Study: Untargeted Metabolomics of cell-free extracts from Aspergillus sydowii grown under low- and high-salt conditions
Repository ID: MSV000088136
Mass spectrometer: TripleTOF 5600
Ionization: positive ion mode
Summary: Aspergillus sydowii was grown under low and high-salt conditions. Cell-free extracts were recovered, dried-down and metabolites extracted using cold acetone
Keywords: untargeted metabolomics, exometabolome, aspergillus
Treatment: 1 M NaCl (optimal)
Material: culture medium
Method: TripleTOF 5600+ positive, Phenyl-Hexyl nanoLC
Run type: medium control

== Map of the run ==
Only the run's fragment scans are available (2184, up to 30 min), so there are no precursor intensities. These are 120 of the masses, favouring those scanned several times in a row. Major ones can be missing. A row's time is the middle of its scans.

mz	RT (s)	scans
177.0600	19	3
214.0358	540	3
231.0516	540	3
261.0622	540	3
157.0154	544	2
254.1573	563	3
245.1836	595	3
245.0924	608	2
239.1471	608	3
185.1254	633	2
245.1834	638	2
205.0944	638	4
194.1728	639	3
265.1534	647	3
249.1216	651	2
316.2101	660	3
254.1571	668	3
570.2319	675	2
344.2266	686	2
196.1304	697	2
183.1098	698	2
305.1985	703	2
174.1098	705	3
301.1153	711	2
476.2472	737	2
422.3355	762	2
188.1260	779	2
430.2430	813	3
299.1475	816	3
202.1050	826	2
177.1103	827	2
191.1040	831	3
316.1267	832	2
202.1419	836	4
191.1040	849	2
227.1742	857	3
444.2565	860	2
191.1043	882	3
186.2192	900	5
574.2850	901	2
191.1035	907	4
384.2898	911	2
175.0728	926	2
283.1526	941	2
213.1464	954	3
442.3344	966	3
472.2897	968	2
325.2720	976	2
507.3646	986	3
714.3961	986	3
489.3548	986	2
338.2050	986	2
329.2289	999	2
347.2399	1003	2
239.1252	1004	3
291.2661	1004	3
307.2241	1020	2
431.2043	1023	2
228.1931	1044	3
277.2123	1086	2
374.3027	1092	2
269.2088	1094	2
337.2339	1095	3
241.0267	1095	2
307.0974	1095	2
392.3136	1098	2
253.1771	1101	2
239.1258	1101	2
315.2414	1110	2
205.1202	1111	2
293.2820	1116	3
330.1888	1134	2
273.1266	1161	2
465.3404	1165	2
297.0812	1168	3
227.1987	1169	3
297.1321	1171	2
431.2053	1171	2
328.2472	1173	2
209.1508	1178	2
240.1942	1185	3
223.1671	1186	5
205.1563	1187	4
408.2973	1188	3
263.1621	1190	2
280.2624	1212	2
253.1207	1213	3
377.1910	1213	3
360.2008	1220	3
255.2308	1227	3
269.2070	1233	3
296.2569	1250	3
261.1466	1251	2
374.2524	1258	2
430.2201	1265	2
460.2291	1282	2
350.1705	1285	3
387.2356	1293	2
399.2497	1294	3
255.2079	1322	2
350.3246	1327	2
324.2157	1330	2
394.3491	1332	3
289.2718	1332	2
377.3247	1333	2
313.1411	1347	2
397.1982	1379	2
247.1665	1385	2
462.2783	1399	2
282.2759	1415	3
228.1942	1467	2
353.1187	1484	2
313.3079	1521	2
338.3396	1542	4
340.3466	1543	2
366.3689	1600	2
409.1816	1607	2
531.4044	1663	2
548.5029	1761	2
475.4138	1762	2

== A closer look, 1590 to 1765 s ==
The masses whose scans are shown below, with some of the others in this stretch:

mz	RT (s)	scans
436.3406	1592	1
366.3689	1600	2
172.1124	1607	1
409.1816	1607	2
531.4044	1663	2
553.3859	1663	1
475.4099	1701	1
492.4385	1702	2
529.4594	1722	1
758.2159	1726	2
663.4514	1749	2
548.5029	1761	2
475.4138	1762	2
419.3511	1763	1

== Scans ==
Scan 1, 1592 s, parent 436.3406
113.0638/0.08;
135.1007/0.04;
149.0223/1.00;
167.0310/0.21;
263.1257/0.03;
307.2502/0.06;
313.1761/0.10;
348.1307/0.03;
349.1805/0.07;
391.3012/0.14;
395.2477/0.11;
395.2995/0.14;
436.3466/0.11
Likely formula C26H42O4 ([M+NH4]+, ion C26H46NO4+). (p = 0.87). Likely class: Benzene and substituted derivatives. A better scan would help confirm this.
Possible structures for C26H42O4 [M+NH4]+ (probability): Dinonyl phthalate, CCCCCCCCCOC(=O)c1ccccc1C(=O)OCCCCCCCCC 0.10; Octyl decyl phthalate, CCCCCCCCCCOC(=O)c1ccccc1C(=O)OCCCCCCCC 0.05; 1-O-heptyl 2-O-undecyl benzene-1,2-dicarboxylate, CCCCCCCCCCCOC(=O)c1ccccc1C(=O)OCCCCCCC 0.03; bis(2-ethylheptyl) benzene-1,2-dicarboxylate, CCCCCC(CC)COC(=O)c1ccccc1C(=O)OCC(CC)CCCCC 0.03; not listed 0.79

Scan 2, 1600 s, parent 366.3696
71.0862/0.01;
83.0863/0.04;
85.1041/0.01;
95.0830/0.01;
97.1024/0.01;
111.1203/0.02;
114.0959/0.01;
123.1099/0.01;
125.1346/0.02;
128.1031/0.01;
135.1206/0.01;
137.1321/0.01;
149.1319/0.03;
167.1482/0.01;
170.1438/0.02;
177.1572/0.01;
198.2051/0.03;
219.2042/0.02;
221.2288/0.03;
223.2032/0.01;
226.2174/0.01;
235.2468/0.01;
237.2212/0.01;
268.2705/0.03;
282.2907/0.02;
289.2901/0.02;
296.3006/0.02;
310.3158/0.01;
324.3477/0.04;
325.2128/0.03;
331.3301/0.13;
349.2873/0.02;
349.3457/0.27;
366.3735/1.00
The ion is C24H48NO+. A better scan would help confirm this. (p = 0.94)

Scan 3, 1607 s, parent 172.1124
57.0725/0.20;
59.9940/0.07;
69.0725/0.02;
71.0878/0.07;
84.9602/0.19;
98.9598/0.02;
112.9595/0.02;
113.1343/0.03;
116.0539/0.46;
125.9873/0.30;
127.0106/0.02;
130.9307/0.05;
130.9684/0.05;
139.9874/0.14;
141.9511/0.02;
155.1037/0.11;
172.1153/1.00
Likely formula C9H17NS ([M+H]+, ion C9H18NS+).

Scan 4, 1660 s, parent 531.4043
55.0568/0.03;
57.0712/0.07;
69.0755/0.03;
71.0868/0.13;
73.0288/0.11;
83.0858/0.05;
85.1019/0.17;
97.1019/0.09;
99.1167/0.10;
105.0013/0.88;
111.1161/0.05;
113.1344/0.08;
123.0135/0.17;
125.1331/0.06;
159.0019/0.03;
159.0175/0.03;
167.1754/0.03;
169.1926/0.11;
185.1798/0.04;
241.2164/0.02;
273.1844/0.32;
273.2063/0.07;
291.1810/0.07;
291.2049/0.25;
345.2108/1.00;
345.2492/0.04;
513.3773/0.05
C30H58O5S, [M+H]+, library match (level 2). SMILES CCCCCCCCCCCCOC(=O)CCSCCC(=O)OCCCCCCC(O)CCCCC Chain isomers are possible. Belongs to Organic acids and derivatives > Carboxylic acids and derivatives.

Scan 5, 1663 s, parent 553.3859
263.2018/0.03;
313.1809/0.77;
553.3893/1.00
Comes out with scan 4, and together they fit one molecule, C30H58O5S, as [M+H]+ there and [M+Na]+ here. So this ion is probably C30H58NaO5S+.

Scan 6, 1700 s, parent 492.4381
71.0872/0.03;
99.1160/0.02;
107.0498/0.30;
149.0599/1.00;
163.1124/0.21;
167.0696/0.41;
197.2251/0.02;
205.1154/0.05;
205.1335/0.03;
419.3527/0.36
[M+NH4]+ of C31H54O3; a weak lead is octadecyl 3-(3-tert-butyl-4-hydroxyphenyl)propanoate, CCCCCCCCCCCCCCCCCCOC(=O)CCc1ccc(O)c(C(C)(C)C)c1 or something close to it. (p = 0.69) Likely class: Fatty Acyls.

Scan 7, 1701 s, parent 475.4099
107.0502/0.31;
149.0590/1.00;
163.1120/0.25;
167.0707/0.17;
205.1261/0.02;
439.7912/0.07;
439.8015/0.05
Elutes with scan 6, and together they fit one molecule, C31H54O3, as [M+NH4]+ there and [M+H]+ here. [M+H]+ of C31H54O3; a weak lead is octadecyl 3-(3-tert-butyl-4-hydroxyphenyl)propanoate, CCCCCCCCCCCCCCCCCCOC(=O)CCc1ccc(O)c(C(C)(C)C)c1 or something close to it. (p = 0.52). Likely class: Fatty Acyls.
Possible structures for C31H54O3 [M+H]+ (probability): octadecyl 3-(3-tert-butyl-4-hydroxyphenyl)propanoate, CCCCCCCCCCCCCCCCCCOC(=O)CCc1ccc(O)c(C(C)(C)C)c1 0.42; tetradecyl 3-(3,5-ditert-butyl-4-hydroxyphenyl)propanoate, CCCCCCCCCCCCCCOC(=O)CCc1cc(C(C)(C)C)c(O)c(C(C)(C)C)c1 0.04; not listed 0.54

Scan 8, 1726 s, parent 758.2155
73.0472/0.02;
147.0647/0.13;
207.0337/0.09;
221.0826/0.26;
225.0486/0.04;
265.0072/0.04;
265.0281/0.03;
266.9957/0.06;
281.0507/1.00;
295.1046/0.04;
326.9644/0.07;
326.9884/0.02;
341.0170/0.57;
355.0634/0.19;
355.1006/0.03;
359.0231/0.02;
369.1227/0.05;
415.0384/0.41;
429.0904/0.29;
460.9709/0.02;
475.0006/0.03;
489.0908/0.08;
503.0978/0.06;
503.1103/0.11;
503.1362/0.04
Reads as siloxane background ion. (p = 0.95)

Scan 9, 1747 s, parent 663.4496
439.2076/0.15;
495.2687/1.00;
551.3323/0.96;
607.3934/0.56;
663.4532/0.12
Putatively Tris(2,4-di-tert-butylphenyl)phosphate (C42H63O4P, [M+H]+): CC(C)(C)c1ccc(OP(=O)(Oc2ccc(C(C)(C)C)cc2C(C)(C)C)Oc2ccc(C(C)(C)C)cc2C(C)(C)C)c(C(C)(C)C)c1 A positional isomer or stereoisomer could give the same spectrum. Compound class: Organic phosphoric acids and derivatives.

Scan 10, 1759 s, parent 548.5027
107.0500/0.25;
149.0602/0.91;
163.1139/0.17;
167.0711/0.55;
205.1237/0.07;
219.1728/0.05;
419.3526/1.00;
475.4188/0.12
Likely Irganox 1076, CCCCCCCCCCCCCCCCCCOC(=O)CCc1cc(C(C)(C)C)c(O)c(C(C)(C)C)c1 or a close isomer (C35H62O3, [M+NH4]+). (p = 0.73) Likely class: Fatty Acyls.

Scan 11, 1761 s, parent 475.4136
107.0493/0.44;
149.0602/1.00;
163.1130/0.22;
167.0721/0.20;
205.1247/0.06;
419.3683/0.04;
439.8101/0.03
[M+H]+ of C31H54O3; a weak lead is octadecyl 3-(3-tert-butyl-4-hydroxyphenyl)propanoate, CCCCCCCCCCCCCCCCCCOC(=O)CCc1ccc(O)c(C(C)(C)C)c1 or something close to it. (p = 0.52). Likely class: Fatty Acyls.
Possible structures for C31H54O3 [M+H]+ (probability): octadecyl 3-(3-tert-butyl-4-hydroxyphenyl)propanoate, CCCCCCCCCCCCCCCCCCOC(=O)CCc1ccc(O)c(C(C)(C)C)c1 0.41; tetradecyl 3-(3,5-ditert-butyl-4-hydroxyphenyl)propanoate, CCCCCCCCCCCCCCOC(=O)CCc1cc(C(C)(C)C)c(O)c(C(C)(C)C)c1 0.04; not listed 0.55

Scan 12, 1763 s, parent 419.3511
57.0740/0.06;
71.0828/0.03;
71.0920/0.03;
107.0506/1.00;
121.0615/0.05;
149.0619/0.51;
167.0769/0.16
Likely formula C27H46O3 ([M+H]+, ion C27H47O3+). (p = 0.94). Likely class: Fatty Acyls.
Possible structures for C27H46O3 [M+H]+ (probability): octadecyl 3-(4-hydroxyphenyl)propanoate, CCCCCCCCCCCCCCCCCCOC(=O)CCc1ccc(O)cc1 0.29; not listed 0.71

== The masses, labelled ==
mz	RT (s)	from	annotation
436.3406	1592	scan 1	probably C26H42O4 [M+NH4]+
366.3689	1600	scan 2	probably C24H48NO+
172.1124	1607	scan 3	probably C9H17NS [M+H]+
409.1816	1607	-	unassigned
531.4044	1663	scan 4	putatively CCCCCCCCCCCCOC(=O)CCSCCC(=O)OCCCCCCC(O)CCCCC or an isomer, C30H58O5S [M+H]+, usually a lab contaminant
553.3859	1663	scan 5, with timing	probably [M+Na]+ of the molecule that gives 531.4044 (putatively CCCCCCCCCCCCOC(=O)CCSCCC(=O)OCCCCCCC(O)CCCCC or an isomer), usually a lab contaminant
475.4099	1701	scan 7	tentatively octadecyl 3-(3-tert-butyl-4-hydroxyphenyl)propanoate or an isomer, C31H54O3 [M+H]+, usually a lab contaminant
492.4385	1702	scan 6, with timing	probably [M+NH4]+ of the molecule that gives 475.4099 (C31H54O3), usually a lab contaminant
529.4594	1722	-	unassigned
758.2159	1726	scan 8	probably a siloxane background ion
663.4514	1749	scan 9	putatively Tris(2,4-di-tert-butylphenyl)phosphate, C42H63O4P [M+H]+, usually a lab contaminant
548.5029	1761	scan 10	likely Irganox 1076 or an isomer, C35H62O3 [M+NH4]+, usually a lab contaminant
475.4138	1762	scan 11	tentatively octadecyl 3-(3-tert-butyl-4-hydroxyphenyl)propanoate or an isomer, C31H54O3 [M+H]+, usually a lab contaminant
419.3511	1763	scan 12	probably C27H46O3 [M+H]+

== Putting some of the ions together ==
- At 1663 s, 2 masses probably come from one molecule, putatively CCCCCCCCCCCCOC(=O)CCSCCC(=O)OCCCCCCC(O)CCCCC or an isomer (C30H58O5S), usually a lab contaminant: 531.4044 [M+H]+ and 553.3859 [M+Na]+.
- At 1701 s, 2 masses probably come from one molecule, tentatively octadecyl 3-(3-tert-butyl-4-hydroxyphenyl)propanoate or an isomer (C31H54O3), usually a lab contaminant: 475.4099 [M+H]+ and 492.4385 [M+NH4]+.